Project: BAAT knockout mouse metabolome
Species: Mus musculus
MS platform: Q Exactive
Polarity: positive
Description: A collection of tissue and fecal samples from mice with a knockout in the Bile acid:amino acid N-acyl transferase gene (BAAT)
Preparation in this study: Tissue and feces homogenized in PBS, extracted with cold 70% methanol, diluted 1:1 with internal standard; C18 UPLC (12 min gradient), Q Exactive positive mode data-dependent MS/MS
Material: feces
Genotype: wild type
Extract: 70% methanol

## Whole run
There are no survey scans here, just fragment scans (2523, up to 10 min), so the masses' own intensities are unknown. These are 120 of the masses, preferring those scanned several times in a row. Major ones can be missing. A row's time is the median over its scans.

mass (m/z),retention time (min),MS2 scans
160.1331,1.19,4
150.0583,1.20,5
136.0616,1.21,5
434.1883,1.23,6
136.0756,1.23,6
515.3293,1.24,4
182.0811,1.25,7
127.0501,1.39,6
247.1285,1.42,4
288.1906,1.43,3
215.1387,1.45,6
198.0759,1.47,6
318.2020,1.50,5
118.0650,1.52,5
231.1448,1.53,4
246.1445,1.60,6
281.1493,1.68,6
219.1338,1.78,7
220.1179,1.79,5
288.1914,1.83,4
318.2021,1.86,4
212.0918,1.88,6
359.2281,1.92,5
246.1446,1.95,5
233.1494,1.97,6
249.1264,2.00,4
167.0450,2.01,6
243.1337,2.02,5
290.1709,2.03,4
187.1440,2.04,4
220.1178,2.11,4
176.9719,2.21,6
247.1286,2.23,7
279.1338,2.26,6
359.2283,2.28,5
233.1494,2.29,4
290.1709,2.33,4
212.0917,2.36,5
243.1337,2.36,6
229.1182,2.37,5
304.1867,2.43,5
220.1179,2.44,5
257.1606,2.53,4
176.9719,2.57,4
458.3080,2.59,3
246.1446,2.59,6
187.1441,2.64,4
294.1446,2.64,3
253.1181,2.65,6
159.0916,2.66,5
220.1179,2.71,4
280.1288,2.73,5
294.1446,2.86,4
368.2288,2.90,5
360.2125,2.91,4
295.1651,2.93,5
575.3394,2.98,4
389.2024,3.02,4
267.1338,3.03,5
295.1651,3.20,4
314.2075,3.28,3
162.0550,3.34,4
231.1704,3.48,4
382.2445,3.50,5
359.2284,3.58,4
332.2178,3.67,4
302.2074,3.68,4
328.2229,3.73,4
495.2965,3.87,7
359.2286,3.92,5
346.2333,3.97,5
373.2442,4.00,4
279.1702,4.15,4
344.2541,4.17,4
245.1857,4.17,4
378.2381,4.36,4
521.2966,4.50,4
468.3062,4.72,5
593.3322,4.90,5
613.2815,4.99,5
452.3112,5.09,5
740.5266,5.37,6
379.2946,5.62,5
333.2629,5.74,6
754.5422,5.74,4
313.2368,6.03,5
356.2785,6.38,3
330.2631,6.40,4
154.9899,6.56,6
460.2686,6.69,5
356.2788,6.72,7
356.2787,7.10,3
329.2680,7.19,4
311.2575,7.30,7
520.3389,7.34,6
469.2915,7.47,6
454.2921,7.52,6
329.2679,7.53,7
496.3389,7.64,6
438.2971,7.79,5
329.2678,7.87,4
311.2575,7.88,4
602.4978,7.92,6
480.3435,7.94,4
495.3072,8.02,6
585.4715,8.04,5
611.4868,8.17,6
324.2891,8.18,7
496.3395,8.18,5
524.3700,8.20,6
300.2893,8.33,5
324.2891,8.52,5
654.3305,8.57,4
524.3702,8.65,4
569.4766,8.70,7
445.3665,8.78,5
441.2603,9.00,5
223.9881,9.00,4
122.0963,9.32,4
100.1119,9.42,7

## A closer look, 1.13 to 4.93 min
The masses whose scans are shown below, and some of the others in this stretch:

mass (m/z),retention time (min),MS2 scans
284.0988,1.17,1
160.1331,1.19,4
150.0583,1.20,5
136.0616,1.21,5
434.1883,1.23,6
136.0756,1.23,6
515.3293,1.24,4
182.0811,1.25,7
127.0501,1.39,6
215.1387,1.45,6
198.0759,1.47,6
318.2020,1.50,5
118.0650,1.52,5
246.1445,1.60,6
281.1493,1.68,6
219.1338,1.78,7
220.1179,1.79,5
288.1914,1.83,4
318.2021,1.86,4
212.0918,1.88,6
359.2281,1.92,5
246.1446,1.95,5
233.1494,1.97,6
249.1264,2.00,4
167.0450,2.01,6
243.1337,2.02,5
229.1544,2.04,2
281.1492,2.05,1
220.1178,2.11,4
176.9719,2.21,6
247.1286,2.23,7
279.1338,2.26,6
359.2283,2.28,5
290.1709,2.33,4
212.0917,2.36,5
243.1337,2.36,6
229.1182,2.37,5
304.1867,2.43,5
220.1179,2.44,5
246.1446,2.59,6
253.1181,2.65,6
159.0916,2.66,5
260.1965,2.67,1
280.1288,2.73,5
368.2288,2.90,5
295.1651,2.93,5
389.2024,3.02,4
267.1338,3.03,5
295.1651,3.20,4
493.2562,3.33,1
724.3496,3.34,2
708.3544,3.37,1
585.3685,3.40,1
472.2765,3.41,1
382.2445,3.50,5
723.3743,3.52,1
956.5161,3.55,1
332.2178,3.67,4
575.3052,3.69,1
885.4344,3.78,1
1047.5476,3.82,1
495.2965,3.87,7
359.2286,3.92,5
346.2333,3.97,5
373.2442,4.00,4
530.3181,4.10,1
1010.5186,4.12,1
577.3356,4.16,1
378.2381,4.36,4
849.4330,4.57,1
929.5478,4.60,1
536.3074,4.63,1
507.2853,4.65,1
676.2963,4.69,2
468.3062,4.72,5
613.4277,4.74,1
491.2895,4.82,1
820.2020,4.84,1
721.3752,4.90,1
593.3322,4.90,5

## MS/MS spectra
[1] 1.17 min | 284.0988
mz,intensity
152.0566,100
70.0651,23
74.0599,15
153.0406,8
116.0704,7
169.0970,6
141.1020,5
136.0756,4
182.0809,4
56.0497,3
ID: Tentatively Guanosine, Nc1nc2c(ncn2C2OC(CO)C(O)C2O)c(=O)[nH]1 (C10H13N5O5, [M+H]+). Confidence 0.65. Class: Purine nucleosides.
Structure candidates for C10H13N5O5 [M+H]+, most likely first: Guanosine, Nc1nc2c(ncn2C2OC(CO)C(O)C2O)c(=O)[nH]1: 65%; none of these: 35%
Peak formulas, by exact mass: m/z 169.0970 C8H13N2O2+ loss of C2HN3O3; m/z 153.0406 C5H5N4O2+ loss of C5H9NO3; m/z 152.0566 C5H6N5O+ loss of C5H8O4; m/z 141.1020 C7H13N2O+ loss of C3HN3O4; m/z 116.0704 C5H10NO2+ loss of C5H4N4O3; m/z 74.0599 C3H8NO+; m/z 70.0651 C4H8N+

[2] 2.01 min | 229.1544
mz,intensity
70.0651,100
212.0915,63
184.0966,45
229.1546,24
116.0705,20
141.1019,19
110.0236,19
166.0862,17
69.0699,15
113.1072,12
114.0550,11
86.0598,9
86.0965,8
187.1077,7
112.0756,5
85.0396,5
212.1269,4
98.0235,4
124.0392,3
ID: C11H21N2O3+; most likely C11H20N2O3 as [M+H]+. No structure assigned. Confidence 0.95. Class: Carboxylic acids and derivatives.
Structure candidates for C11H20N2O3 [M+H]+, most likely first: 1-(6-aminohexanoyl)pyrrolidine-2-carboxylic acid, NCCCCCC(=O)N1CCCC1C(=O)O (in silico): 10%; none of these: 90%
Peak formulas, by exact mass: m/z 229.1546 C11H21N2O3+ (precursor); m/z 212.1269 C11H18NO3+ loss of NH3; m/z 187.1077 C8H15N2O3+ loss of C3H6; m/z 184.0966 C9H14NO3+ loss of C2H7N; m/z 166.0862 C9H12NO2+; m/z 141.1019 C7H13N2O+ loss of C4H8O2; m/z 116.0705 C5H10NO2+ loss of C6H11NO; m/z 114.0550 C5H8NO2+ loss of C6H13NO; m/z 113.1072 C6H13N2+ loss of C5H8O3; m/z 112.0756 C6H10NO+ loss of C5H11NO2; m/z 110.0236 C5H4NO2+; m/z 98.0235 C4H4NO2+ loss of C7H17NO; m/z 86.0965 C5H12N+ loss of C6H9NO3; m/z 86.0598 C4H8NO+ loss of C7H13NO2; m/z 85.0396 C3H5N2O+ loss of C8H16O2; m/z 70.0651 C4H8N+ loss of C7H13NO3; m/z 69.0699 C5H9+ loss of C6H12N2O3

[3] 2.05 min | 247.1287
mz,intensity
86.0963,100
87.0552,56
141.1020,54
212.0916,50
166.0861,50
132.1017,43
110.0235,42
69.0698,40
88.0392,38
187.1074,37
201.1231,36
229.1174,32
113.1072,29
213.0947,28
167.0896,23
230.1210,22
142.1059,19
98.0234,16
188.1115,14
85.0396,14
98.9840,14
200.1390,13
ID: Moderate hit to aspartylleucine, CC(C)CC(NC(=O)C(N)CC(=O)O)C(=O)O; C10H18N2O5 as [M+H]+. The formula is firmer than the structure. (Organic acids and derivatives > Carboxylic acids and derivatives).
Peak formulas, by exact mass: m/z 229.1174 C10H17N2O4+ loss of H2O; m/z 212.0916 C10H14NO4+ loss of H2O + NH3; m/z 201.1231 C9H17N2O3+ loss of CH2O2; m/z 187.1074 C8H15N2O3+ loss of C2H4O2; m/z 166.0861 C9H12NO2+; m/z 141.1020 C7H13N2O+ loss of C3H6O4; m/z 132.1017 C6H14NO2+ loss of C4H5NO3; m/z 113.1072 C6H13N2+ loss of C4H6O5; m/z 110.0235 C5H4NO2+; m/z 98.0234 C4H4NO2+ loss of C6H15NO3; m/z 88.0392 C3H6NO2+ loss of C7H13NO3; m/z 87.0552 C3H7N2O+ loss of C7H12O4; m/z 86.0963 C5H12N+ loss of C5H7NO5; m/z 85.0396 C3H5N2O+ loss of C7H14O4; m/z 69.0698 C5H9+ loss of C5H10N2O5

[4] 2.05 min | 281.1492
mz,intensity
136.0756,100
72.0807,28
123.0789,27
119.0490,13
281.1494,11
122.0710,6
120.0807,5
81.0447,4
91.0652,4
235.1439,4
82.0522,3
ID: Tentative: Tyrosyl-Valine (C14H20N2O4, [M+H]+), Oc1ccc(CC(N)C(=O)NC(C(=O)O)C(C)C)cc1, or a close isomer. (Organic acids and derivatives / Carboxylic acids and derivatives).
Peak formulas, by exact mass: m/z 281.1494 C14H21N2O4+ (precursor); m/z 235.1439 C13H19N2O2+ loss of CH2O2; m/z 136.0756 C8H10NO+ loss of C6H11NO3; m/z 119.0490 C8H7O+ loss of C6H14N2O3; m/z 72.0807 C4H10N+

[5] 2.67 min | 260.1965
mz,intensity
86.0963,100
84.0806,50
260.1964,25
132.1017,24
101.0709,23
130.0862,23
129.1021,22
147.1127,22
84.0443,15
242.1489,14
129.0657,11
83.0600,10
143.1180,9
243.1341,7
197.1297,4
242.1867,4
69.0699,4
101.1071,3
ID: [M+H]+ of C12H25N3O3; probably H-Lys-Leu-OH, CC(C)CC(NC(=O)C(N)CCCCN)C(=O)O or a near isomer. Confidence 0.77. Class: Carboxylic acids and derivatives.
Structure candidates for C12H25N3O3 [M+H]+, most likely first: H-Lys-Leu-OH, CC(C)CC(NC(=O)C(N)CCCCN)C(=O)O: 15%; Lysyl-Isoleucine, CCC(C)C(NC(=O)C(N)CCCCN)C(=O)O: 5%; none of these: 80%
Peak formulas, by exact mass: m/z 260.1964 C12H26N3O3+ (precursor); m/z 147.1127 C6H15N2O2+ loss of C6H11NO; m/z 143.1180 C7H15N2O+ loss of C5H11NO2; m/z 132.1017 C6H14NO2+ loss of C6H12N2O; m/z 130.0862 C6H12NO2+ loss of C6H14N2O; m/z 129.1021 C6H13N2O+ loss of C6H13NO2; m/z 129.0657 C5H9N2O2+ loss of C7H17NO; m/z 101.0709 C4H9N2O+ loss of C8H17NO2; m/z 86.0963 C5H12N+ loss of C7H14N2O3; m/z 84.0806 C5H10N+ loss of C7H16N2O3; m/z 84.0443 C4H6NO+ loss of C8H20N2O2; m/z 83.0600 C4H7N2+ loss of C8H19NO3

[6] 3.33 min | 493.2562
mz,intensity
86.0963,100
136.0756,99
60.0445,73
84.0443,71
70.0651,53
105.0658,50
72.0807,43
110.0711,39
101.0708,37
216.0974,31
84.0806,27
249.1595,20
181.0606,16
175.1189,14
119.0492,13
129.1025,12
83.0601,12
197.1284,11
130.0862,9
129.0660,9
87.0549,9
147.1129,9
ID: Fragments with one fitting formula: 147.1129 C6H15N2O2+, 136.0756 C8H10NO+, 130.0862 C6H12NO2+, 129.1025 C6H13N2O+, 129.0660 C5H9N2O2+, 110.0711 C5H8N3+, 105.0658 C3H9N2O2+, 101.0708 C4H9N2O+, 87.0549 C3H7N2O+, 86.0963 C5H12N+, 84.0806 C5H10N+, 84.0443 C4H6NO+, 83.0601 C4H7N2+, 72.0807 C4H10N+, 70.0651 C4H8N+, 60.0445 C2H6NO+. Often a marker: 136.0756 (tyrosine immonium), 110.0711 (histidine immonium), 86.0963 (leucine or isoleucine immonium); isomers are possible.

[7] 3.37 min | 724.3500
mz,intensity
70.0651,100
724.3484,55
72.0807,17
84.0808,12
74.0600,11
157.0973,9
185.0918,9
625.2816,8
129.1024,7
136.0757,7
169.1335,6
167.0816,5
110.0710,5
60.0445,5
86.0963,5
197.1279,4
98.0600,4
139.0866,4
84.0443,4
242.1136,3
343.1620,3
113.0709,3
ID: C32H50N7O12+; most likely C32H49N7O12 as [M+H]+. No structure assigned. Confidence 0.92. Class: Polypeptides.
Structure candidates for C32H49N7O12 [M+H]+, most likely first: CC(C)C(N)C(=O)N1CCCC1C(=O)NC(CO)C(=O)NCC(=O)NC(C(=O)NC(C(=O)NC(Cc1ccc(O)cc1)C(=O)O)C(C)O)C(C)O (in silico): 13%; none of these: 87%
Peak formulas, by exact mass: m/z 724.3484 C32H50N7O12+ (precursor); m/z 625.2816 C27H41N6O11+ loss of C5H9NO; m/z 197.1279 C10H17N2O2+; m/z 185.0918 C8H13N2O3+; m/z 169.1335 C9H17N2O+; m/z 167.0816 C8H11N2O2+; m/z 157.0973 C7H13N2O2+; m/z 136.0757 C8H10NO+; m/z 129.1024 C6H13N2O+; m/z 110.0710 C5H8N3+; m/z 98.0600 C5H8NO+; m/z 86.0963 C5H12N+; m/z 84.0808 C5H10N+; m/z 74.0600 C3H8NO+; m/z 72.0807 C4H10N+; m/z 70.0651 C4H8N+; m/z 60.0445 C2H6NO+

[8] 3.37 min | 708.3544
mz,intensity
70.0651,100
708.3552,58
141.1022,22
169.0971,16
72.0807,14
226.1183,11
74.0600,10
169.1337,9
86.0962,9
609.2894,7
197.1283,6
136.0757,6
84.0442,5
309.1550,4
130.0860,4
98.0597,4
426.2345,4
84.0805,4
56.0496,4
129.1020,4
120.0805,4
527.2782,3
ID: Fragments with one fitting formula: 169.1337 C9H17N2O+, 169.0971 C8H13N2O2+, 141.1022 C7H13N2O+, 136.0757 C8H10NO+, 86.0962 C5H12N+, 74.0600 C3H8NO+, 72.0807 C4H10N+, 70.0651 C4H8N+. Often a marker: 70.0651 (proline immonium); isomers are possible. Candidate ion formulas, none certain: C31H54N3O15+ 0.14.

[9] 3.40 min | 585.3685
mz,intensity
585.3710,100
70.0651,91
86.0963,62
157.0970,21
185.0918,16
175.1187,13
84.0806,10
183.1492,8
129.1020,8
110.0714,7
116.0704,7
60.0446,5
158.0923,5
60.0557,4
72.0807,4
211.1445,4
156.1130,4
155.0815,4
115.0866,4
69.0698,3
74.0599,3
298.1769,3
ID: Ion formula C26H49N8O7+; adduct and structure open. Confidence 0.98. Class: Polypeptides.
Peak formulas, by exact mass: m/z 585.3710 C26H49N8O7+ (precursor); m/z 211.1445 C11H19N2O2+; m/z 185.0918 C8H13N2O3+; m/z 183.1492 C10H19N2O+; m/z 175.1187 C6H15N4O2+; m/z 158.0923 C6H12N3O2+; m/z 157.0970 C7H13N2O2+; m/z 156.1130 C7H14N3O+; m/z 155.0815 C7H11N2O2+; m/z 129.1020 C6H13N2O+; m/z 116.0704 C5H10NO2+; m/z 110.0714 C5H8N3+; m/z 86.0963 C5H12N+; m/z 84.0806 C5H10N+; m/z 72.0807 C4H10N+; m/z 70.0651 C4H8N+; m/z 60.0446 C2H6NO+

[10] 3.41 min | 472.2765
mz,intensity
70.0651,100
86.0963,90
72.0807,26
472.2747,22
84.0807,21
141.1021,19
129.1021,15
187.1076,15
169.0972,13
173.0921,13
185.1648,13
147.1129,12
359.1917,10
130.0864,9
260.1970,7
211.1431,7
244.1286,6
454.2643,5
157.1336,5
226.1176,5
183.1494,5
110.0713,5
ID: C21H38N5O7+; most likely C21H37N5O7 as [M+H]+. No structure assigned. Confidence 0.92. Class: Polypeptides.
Peak formulas, by exact mass: m/z 472.2747 C21H38N5O7+ (precursor); m/z 454.2643 C21H36N5O6+ loss of H2O; m/z 359.1917 C15H27N4O6+ loss of C6H11NO; m/z 260.1970 C12H26N3O3+; m/z 244.1286 C10H18N3O4+; m/z 226.1176 C10H16N3O3+; m/z 211.1431 C11H19N2O2+; m/z 187.1076 C8H15N2O3+; m/z 185.1648 C10H21N2O+; m/z 183.1494 C10H19N2O+; m/z 173.0921 C7H13N2O3+; m/z 169.0972 C8H13N2O2+; m/z 157.1336 C8H17N2O+; m/z 147.1129 C6H15N2O2+; m/z 141.1021 C7H13N2O+; m/z 130.0864 C6H12NO2+; m/z 129.1021 C6H13N2O+; m/z 110.0713 C5H8N3+; m/z 86.0963 C5H12N+; m/z 84.0807 C5H10N+; m/z 72.0807 C4H10N+; m/z 70.0651 C4H8N+

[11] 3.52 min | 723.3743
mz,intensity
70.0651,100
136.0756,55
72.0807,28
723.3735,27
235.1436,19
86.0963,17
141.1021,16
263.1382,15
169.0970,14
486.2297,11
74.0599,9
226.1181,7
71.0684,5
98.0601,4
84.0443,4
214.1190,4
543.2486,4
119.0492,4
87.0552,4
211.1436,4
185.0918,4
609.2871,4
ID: C33H52N7O11+; most likely C33H51N7O11 as [M+H]+. No structure assigned. Confidence 0.85. Class: Polypeptides. What was isolated is the M+1 isotope of that ion.

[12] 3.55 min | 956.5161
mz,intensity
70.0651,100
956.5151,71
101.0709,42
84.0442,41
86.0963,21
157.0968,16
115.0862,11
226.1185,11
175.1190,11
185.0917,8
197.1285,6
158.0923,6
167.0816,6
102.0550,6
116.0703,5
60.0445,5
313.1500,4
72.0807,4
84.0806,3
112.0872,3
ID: Fragments with one fitting formula: 167.0816 C8H11N2O2+, 158.0923 C6H12N3O2+, 157.0968 C7H13N2O2+, 116.0703 C5H10NO2+, 115.0862 C5H11N2O+, 102.0550 C4H8NO2+, 101.0709 C4H9N2O+, 86.0963 C5H12N+, 84.0442 C4H6NO+, 70.0651 C4H8N+. Often a marker: 86.0963 (leucine or isoleucine immonium), 84.0442 (glutamate or glutamine fragment), 70.0651 (proline immonium); isomers are possible.

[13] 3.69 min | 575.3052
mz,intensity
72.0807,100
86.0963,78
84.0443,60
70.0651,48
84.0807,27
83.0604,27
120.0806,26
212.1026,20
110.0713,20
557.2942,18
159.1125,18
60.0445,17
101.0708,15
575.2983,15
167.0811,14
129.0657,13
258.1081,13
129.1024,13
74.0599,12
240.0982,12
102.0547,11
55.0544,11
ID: C24H43N6O10+; most likely C24H42N6O10 as [M+H]+. No structure assigned. Confidence 0.97. Class: Carboxylic acids and derivatives.
Peak formulas, by exact mass: m/z 575.2983 C24H43N6O10+ (precursor); m/z 557.2942 C24H41N6O9+ loss of H2O; m/z 258.1081 C10H16N3O5+; m/z 240.0982 C10H14N3O4+; m/z 212.1026 C9H14N3O3+; m/z 167.0811 C8H11N2O2+; m/z 159.1125 C7H15N2O2+; m/z 129.1024 C6H13N2O+; m/z 129.0657 C5H9N2O2+; m/z 120.0806 C8H10N+; m/z 110.0713 C5H8N3+; m/z 102.0547 C4H8NO2+; m/z 101.0708 C4H9N2O+; m/z 86.0963 C5H12N+; m/z 84.0807 C5H10N+; m/z 84.0443 C4H6NO+; m/z 83.0604 C4H7N2+; m/z 74.0599 C3H8NO+; m/z 72.0807 C4H10N+; m/z 70.0651 C4H8N+; m/z 60.0445 C2H6NO+; m/z 55.0544 C4H7+

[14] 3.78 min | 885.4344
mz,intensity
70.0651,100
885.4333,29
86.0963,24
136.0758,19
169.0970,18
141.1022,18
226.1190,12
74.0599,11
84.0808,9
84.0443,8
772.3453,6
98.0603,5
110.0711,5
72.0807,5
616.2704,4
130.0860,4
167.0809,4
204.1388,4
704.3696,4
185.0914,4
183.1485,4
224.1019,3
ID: Fragments with one fitting formula: 169.0970 C8H13N2O2+, 141.1022 C7H13N2O+, 136.0758 C8H10NO+, 98.0603 C5H8NO+, 86.0963 C5H12N+, 84.0808 C5H10N+, 84.0443 C4H6NO+, 74.0599 C3H8NO+, 70.0651 C4H8N+. Often a marker: 136.0758 (tyrosine immonium), 86.0963 (leucine or isoleucine immonium), 70.0651 (proline immonium); isomers are possible.

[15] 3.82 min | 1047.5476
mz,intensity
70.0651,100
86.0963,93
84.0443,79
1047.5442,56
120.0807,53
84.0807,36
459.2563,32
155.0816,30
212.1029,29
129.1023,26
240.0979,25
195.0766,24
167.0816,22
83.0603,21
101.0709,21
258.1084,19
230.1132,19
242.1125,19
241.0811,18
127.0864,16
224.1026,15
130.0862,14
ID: C47H75N12O15+; most likely C47H74N12O15 as [M+H]+. No structure assigned. Confidence 0.85. Class: Polypeptides.
Peak formulas, by exact mass: m/z 1047.5442 C47H75N12O15+ (precursor); m/z 258.1084 C10H16N3O5+; m/z 242.1125 C10H16N3O4+; m/z 241.0811 C10H13N2O5+; m/z 240.0979 C10H14N3O4+; m/z 230.1132 C9H16N3O4+; m/z 224.1026 C10H14N3O3+; m/z 212.1029 C9H14N3O3+; m/z 195.0766 C9H11N2O3+; m/z 167.0816 C8H11N2O2+; m/z 155.0816 C7H11N2O2+; m/z 130.0862 C6H12NO2+; m/z 129.1023 C6H13N2O+; m/z 127.0864 C6H11N2O+; m/z 120.0807 C8H10N+; m/z 101.0709 C4H9N2O+; m/z 86.0963 C5H12N+; m/z 84.0807 C5H10N+; m/z 84.0443 C4H6NO+; m/z 83.0603 C4H7N2+; m/z 70.0651 C4H8N+

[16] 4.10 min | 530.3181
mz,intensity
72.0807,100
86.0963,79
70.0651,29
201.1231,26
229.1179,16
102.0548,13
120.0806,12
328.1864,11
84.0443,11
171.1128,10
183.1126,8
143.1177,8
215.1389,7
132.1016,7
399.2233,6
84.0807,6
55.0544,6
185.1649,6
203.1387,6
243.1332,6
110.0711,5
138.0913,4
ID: C24H44N5O8+; most likely C24H43N5O8 as [M+H]+. No structure assigned. Confidence 0.94. Class: Carboxylic acids and derivatives.
Peak formulas, by exact mass: m/z 399.2233 C18H31N4O6+ loss of C6H13NO2; m/z 328.1864 C15H26N3O5+; m/z 243.1332 C11H19N2O4+; m/z 229.1179 C10H17N2O4+; m/z 215.1389 C10H19N2O3+; m/z 203.1387 C9H19N2O3+; m/z 201.1231 C9H17N2O3+; m/z 185.1649 C10H21N2O+; m/z 183.1126 C9H15N2O2+; m/z 171.1128 C8H15N2O2+; m/z 143.1177 C7H15N2O+; m/z 138.0913 C8H12NO+; m/z 132.1016 C6H14NO2+; m/z 120.0806 C8H10N+; m/z 110.0711 C5H8N3+; m/z 102.0548 C4H8NO2+; m/z 86.0963 C5H12N+; m/z 84.0807 C5H10N+; m/z 84.0443 C4H6NO+; m/z 72.0807 C4H10N+; m/z 70.0651 C4H8N+; m/z 55.0544 C4H7+

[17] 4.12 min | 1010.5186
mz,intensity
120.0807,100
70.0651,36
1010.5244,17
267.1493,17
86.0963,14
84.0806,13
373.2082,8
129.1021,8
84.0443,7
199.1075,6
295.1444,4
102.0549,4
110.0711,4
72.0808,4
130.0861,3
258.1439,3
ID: Ion formula C49H72N9O14+; adduct and structure open. Confidence 0.92. Class: Carboxylic acids and derivatives.
Peak formulas, by exact mass: m/z 1010.5244 C49H72N9O14+ (precursor); m/z 295.1444 C18H19N2O2+; m/z 267.1493 C17H19N2O+; m/z 199.1075 C9H15N2O3+; m/z 129.1021 C6H13N2O+; m/z 120.0807 C8H10N+; m/z 110.0711 C5H8N3+; m/z 102.0549 C4H8NO2+; m/z 86.0963 C5H12N+; m/z 84.0806 C5H10N+; m/z 84.0443 C4H6NO+; m/z 70.0651 C4H8N+

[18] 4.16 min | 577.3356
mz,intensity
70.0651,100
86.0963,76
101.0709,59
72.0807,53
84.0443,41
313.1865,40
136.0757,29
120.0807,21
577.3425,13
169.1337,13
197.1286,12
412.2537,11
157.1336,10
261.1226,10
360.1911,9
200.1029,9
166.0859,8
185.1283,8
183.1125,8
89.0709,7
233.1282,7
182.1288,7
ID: C28H45N6O7+; most likely C28H44N6O7 as [M+H]+. No structure assigned. Confidence 0.96. Class: Carboxylic acids and derivatives.
Structure candidates for C28H44N6O7 [M+H]+, most likely first: CCC(C)C(N)C(=O)NC(C)C(=O)NC(CCC(N)=O)C(=O)NC(C(=O)NC(Cc1ccccc1)C(=O)O)C(C)C (in silico): 20%; none of these: 80%
Peak formulas, by exact mass: m/z 412.2537 C19H34N5O5+ loss of C9H11NO2; m/z 360.1911 C19H26N3O4+; m/z 313.1865 C14H25N4O4+; m/z 261.1226 C14H17N2O3+; m/z 233.1282 C13H17N2O2+; m/z 200.1029 C8H14N3O3+; m/z 197.1286 C10H17N2O2+; m/z 185.1283 C9H17N2O2+; m/z 183.1125 C9H15N2O2+; m/z 182.1288 C9H16N3O+; m/z 169.1337 C9H17N2O+; m/z 166.0859 C9H12NO2+; m/z 157.1336 C8H17N2O+; m/z 136.0757 C8H10NO+; m/z 120.0807 C8H10N+; m/z 101.0709 C4H9N2O+; m/z 89.0709 C3H9N2O+; m/z 86.0963 C5H12N+; m/z 84.0443 C4H6NO+; m/z 72.0807 C4H10N+; m/z 70.0651 C4H8N+

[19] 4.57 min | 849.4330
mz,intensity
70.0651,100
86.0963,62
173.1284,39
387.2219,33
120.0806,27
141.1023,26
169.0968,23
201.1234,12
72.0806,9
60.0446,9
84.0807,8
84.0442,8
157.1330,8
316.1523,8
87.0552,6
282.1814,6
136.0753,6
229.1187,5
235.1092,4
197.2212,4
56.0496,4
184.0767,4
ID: C39H61N8O13+; most likely C39H60N8O13 as [M+H]+. No structure assigned. Confidence 0.92. Class: Polypeptides.
Peak formulas, by exact mass: m/z 282.1814 C14H24N3O3+; m/z 201.1234 C9H17N2O3+; m/z 173.1284 C8H17N2O2+; m/z 169.0968 C8H13N2O2+; m/z 157.1330 C8H17N2O+; m/z 141.1023 C7H13N2O+; m/z 136.0753 C8H10NO+; m/z 120.0806 C8H10N+; m/z 87.0552 C3H7N2O+; m/z 86.0963 C5H12N+; m/z 84.0807 C5H10N+; m/z 84.0442 C4H6NO+; m/z 72.0806 C4H10N+; m/z 70.0651 C4H8N+; m/z 60.0446 C2H6NO+

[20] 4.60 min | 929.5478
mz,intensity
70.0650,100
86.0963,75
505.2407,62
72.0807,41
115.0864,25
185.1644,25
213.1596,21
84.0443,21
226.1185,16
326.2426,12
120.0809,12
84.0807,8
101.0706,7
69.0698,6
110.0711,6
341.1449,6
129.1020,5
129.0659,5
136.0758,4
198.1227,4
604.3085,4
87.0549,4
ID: Fragments with one fitting formula: 129.1020 C6H13N2O+, 129.0659 C5H9N2O2+, 120.0809 C8H10N+, 115.0864 C5H11N2O+, 110.0711 C5H8N3+, 101.0706 C4H9N2O+, 86.0963 C5H12N+, 84.0807 C5H10N+, 84.0443 C4H6NO+, 72.0807 C4H10N+, 70.0650 C4H8N+, 69.0698 C5H9+. Often a marker: 86.0963 (leucine or isoleucine immonium), 84.0443 (glutamate or glutamine fragment), 70.0650 (proline immonium); isomers are possible.

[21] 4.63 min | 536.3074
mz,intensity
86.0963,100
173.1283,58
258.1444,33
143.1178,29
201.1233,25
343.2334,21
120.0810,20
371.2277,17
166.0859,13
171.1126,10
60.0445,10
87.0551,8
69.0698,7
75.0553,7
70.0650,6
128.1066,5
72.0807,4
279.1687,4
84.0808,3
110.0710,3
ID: C26H42N5O7+; most likely C26H41N5O7 as [M+H]+. No structure assigned. Confidence 0.99. Class: Polypeptides.
Peak formulas, by exact mass: m/z 371.2277 C17H31N4O5+ loss of C9H11NO2; m/z 343.2334 C16H31N4O4+ loss of C10H11NO3; m/z 258.1444 C11H20N3O4+; m/z 201.1233 C9H17N2O3+; m/z 173.1283 C8H17N2O2+; m/z 171.1126 C8H15N2O2+; m/z 166.0859 C9H12NO2+; m/z 143.1178 C7H15N2O+; m/z 128.1066 C7H14NO+; m/z 120.0810 C8H10N+; m/z 87.0551 C3H7N2O+; m/z 86.0963 C5H12N+; m/z 75.0553 C2H7N2O+; m/z 72.0807 C4H10N+; m/z 70.0650 C4H8N+; m/z 69.0698 C5H9+; m/z 60.0445 C2H6NO+

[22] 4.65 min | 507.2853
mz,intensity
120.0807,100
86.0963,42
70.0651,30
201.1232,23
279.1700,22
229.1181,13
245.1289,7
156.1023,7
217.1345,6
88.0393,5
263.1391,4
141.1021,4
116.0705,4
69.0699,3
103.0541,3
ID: Fragments with one fitting formula: 156.1023 C8H14NO2+, 120.0807 C8H10N+, 86.0963 C5H12N+, 70.0651 C4H8N+. Often a marker: 120.0807 (phenylalanine immonium), 86.0963 (leucine or isoleucine immonium), 70.0651 (proline immonium); isomers are possible. Candidate ion formulas, none certain: C30H39N2O5+ 0.17.

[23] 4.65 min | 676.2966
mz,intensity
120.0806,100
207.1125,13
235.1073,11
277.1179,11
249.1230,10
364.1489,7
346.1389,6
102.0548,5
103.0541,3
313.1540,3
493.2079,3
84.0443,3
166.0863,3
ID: C35H42N5O9+; most likely C35H41N5O9 as [M+H]+. No structure assigned. Confidence 0.99. Class: Carboxylic acids and derivatives.
Structure candidates for C35H41N5O9 [M+H]+, most likely first: NC(Cc1ccccc1)C(=O)NC(CCC(=O)O)C(=O)NC(CO)C(=O)NC(Cc1ccccc1)C(=O)NC(Cc1ccccc1)C(=O)O (in silico): 19%; NC(CO)C(=O)NC(Cc1ccccc1)C(=O)NC(CCC(=O)O)C(=O)NC(Cc1ccccc1)C(=O)NC(Cc1ccccc1)C(=O)O (in silico): 3%; none of these: 78%
Peak formulas, by exact mass: m/z 364.1489 C17H22N3O6+; m/z 346.1389 C17H20N3O5+; m/z 277.1179 C14H17N2O4+; m/z 249.1230 C13H17N2O3+; m/z 235.1073 C12H15N2O3+; m/z 207.1125 C11H15N2O2+; m/z 120.0806 C8H10N+; m/z 102.0548 C4H8NO2+

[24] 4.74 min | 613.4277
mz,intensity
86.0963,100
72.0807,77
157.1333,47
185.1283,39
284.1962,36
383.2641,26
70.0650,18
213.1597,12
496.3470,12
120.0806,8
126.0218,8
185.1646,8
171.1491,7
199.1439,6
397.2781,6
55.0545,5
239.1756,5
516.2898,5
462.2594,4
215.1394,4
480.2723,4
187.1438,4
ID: C30H57N6O7+; most likely C30H56N6O7 as [M+H]+. No structure assigned. Confidence 0.98. Class: Carboxylic acids and derivatives.
Peak formulas, by exact mass: m/z 496.3470 C25H46N5O5+ loss of C5H11NO2; m/z 383.2641 C19H35N4O4+; m/z 284.1962 C14H26N3O3+; m/z 239.1756 C13H23N2O2+; m/z 215.1394 C10H19N2O3+; m/z 213.1597 C11H21N2O2+; m/z 199.1439 C10H19N2O2+; m/z 185.1646 C10H21N2O+; m/z 185.1283 C9H17N2O2+; m/z 171.1491 C9H19N2O+; m/z 157.1333 C8H17N2O+; m/z 120.0806 C8H10N+; m/z 86.0963 C5H12N+; m/z 72.0807 C4H10N+; m/z 70.0650 C4H8N+; m/z 55.0545 C4H7+

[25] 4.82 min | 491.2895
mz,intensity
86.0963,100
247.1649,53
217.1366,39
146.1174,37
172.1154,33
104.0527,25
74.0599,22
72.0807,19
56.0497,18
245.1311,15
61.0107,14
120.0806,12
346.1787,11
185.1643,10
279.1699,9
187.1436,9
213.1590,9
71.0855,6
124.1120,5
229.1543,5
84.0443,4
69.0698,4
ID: C22H43N4O6S+; most likely C22H42N4O6S as [M+H]+. No structure assigned. Confidence 0.96.
Peak formulas, by exact mass: m/z 346.1787 C15H28N3O4S+ loss of C7H15NO2; m/z 279.1699 C15H23N2O3+; m/z 247.1649 C11H23N2O4+; m/z 245.1311 C11H21N2O2S+; m/z 229.1543 C11H21N2O3+; m/z 217.1366 C10H21N2OS+; m/z 213.1590 C11H21N2O2+; m/z 187.1436 C9H19N2O2+; m/z 185.1643 C10H21N2O+; m/z 172.1154 C9H18NS+; m/z 146.1174 C7H16NO2+; m/z 124.1120 C8H14N+; m/z 120.0806 C8H10N+; m/z 104.0527 C4H10NS+; m/z 86.0963 C5H12N+; m/z 84.0443 C4H6NO+; m/z 74.0599 C3H8NO+; m/z 72.0807 C4H10N+; m/z 71.0855 C5H11+; m/z 69.0698 C5H9+; m/z 61.0107 C2H5S+; m/z 56.0497 C3H6N+

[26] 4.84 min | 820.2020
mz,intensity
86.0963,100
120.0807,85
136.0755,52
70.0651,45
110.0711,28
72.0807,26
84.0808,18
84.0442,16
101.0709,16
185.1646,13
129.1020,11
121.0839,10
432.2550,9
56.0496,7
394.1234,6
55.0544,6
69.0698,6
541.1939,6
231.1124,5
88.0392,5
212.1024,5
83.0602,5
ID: Fragments with one fitting formula: 136.0755 C8H10NO+, 129.1020 C6H13N2O+, 120.0807 C8H10N+, 110.0711 C5H8N3+, 101.0709 C4H9N2O+, 88.0392 C3H6NO2+, 86.0963 C5H12N+, 84.0808 C5H10N+, 84.0442 C4H6NO+, 72.0807 C4H10N+, 70.0651 C4H8N+, 69.0698 C5H9+, 56.0496 C3H6N+, 55.0544 C4H7+. Often a marker: 136.0755 (tyrosine immonium), 120.0807 (phenylalanine immonium), 110.0711 (histidine immonium); isomers are possible.

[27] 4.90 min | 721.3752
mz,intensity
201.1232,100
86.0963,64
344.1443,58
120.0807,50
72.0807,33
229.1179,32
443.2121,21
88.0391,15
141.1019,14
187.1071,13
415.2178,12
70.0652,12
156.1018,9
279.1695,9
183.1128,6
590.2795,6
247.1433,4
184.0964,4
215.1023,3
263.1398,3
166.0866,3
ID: C34H53N6O11+; most likely C34H52N6O11 as [M+H]+. No structure assigned. Confidence 0.98. Class: Polypeptides.
Peak formulas, by exact mass: m/z 590.2795 C28H40N5O9+ loss of C6H13NO2; m/z 443.2121 C19H31N4O8+; m/z 279.1695 C15H23N2O3+; m/z 247.1433 C14H19N2O2+; m/z 229.1179 C10H17N2O4+; m/z 201.1232 C9H17N2O3+; m/z 187.1071 C8H15N2O3+; m/z 183.1128 C9H15N2O2+; m/z 156.1018 C8H14NO2+; m/z 141.1019 C7H13N2O+; m/z 120.0807 C8H10N+; m/z 88.0391 C3H6NO2+; m/z 86.0963 C5H12N+; m/z 72.0807 C4H10N+; m/z 70.0652 C4H8N+

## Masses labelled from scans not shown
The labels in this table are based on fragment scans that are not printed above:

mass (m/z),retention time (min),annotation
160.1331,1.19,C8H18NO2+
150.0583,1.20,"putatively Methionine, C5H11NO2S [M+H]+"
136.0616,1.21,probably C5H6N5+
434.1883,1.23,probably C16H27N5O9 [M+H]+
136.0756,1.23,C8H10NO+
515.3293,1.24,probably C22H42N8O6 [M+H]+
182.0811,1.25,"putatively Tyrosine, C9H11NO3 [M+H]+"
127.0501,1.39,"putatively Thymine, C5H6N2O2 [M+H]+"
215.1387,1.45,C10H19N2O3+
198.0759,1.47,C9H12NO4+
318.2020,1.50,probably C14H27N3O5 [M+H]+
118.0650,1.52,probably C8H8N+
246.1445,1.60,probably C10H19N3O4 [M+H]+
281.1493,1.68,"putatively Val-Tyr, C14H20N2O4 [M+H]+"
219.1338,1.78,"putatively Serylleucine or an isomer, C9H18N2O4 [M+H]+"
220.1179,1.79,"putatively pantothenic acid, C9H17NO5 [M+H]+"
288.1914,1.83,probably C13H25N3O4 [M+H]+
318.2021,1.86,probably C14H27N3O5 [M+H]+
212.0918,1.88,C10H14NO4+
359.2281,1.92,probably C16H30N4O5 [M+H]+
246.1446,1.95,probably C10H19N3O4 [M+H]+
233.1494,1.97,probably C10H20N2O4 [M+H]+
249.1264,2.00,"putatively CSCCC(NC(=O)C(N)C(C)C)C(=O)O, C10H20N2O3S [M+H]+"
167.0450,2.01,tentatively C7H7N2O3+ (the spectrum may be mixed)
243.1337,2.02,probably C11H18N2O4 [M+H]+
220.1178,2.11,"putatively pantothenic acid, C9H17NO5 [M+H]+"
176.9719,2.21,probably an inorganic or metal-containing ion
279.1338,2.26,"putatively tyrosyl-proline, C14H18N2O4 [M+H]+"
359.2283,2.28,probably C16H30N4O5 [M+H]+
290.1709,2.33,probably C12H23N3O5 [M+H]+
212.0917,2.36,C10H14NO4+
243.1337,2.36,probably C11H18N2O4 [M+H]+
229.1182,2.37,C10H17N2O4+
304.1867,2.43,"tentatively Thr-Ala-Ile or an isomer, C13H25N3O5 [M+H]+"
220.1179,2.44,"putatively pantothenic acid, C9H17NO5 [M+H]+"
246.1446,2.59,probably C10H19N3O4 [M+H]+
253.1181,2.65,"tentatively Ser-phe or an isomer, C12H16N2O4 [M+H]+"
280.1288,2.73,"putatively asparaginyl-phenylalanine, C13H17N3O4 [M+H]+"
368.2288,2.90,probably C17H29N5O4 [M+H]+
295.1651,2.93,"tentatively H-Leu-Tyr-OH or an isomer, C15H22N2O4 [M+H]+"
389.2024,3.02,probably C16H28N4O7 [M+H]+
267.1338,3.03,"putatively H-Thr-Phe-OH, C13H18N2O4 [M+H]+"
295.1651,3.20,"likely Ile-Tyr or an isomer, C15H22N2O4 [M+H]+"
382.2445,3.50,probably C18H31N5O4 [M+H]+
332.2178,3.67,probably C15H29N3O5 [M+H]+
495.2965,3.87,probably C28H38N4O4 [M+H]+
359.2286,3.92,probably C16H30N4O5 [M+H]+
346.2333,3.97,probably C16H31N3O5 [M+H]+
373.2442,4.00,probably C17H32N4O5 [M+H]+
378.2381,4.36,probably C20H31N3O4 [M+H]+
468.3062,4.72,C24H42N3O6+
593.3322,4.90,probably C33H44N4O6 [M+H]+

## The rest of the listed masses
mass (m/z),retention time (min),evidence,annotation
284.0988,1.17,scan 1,"tentatively Guanosine, C10H13N5O5 [M+H]+"
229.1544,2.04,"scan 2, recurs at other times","probably C11H20N2O3 [M+H]+ (perhaps background, or a peak's tail)"
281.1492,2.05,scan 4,"tentatively Tyrosyl-Valine or an isomer, C14H20N2O4 [M+H]+"
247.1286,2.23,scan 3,"tentatively aspartylleucine or an isomer, C10H18N2O5 [M+H]+"
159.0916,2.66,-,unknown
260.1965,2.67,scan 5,"likely H-Lys-Leu-OH or an isomer, C12H25N3O3 [M+H]+"
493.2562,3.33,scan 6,unknown
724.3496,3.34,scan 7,probably C32H49N7O12 [M+H]+
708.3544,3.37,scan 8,unknown
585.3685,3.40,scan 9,C26H49N8O7+
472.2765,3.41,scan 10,probably C21H37N5O7 [M+H]+
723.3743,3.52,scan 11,perhaps an isotope peak of C33H52N7O11+
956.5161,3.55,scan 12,unknown
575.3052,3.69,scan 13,probably C24H42N6O10 [M+H]+
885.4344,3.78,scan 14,unknown
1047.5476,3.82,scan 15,probably C47H74N12O15 [M+H]+
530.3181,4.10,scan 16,probably C24H43N5O8 [M+H]+
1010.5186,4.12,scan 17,C49H72N9O14+
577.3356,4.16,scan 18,probably C28H44N6O7 [M+H]+
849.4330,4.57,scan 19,probably C39H60N8O13 [M+H]+
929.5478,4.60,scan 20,unknown
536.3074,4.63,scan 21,probably C26H41N5O7 [M+H]+
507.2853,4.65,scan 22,unknown
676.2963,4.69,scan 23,probably C35H41N5O9 [M+H]+
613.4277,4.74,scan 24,probably C30H56N6O7 [M+H]+
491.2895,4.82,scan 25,probably C22H42N4O6S [M+H]+
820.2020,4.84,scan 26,unknown
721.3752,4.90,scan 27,probably C34H52N6O11 [M+H]+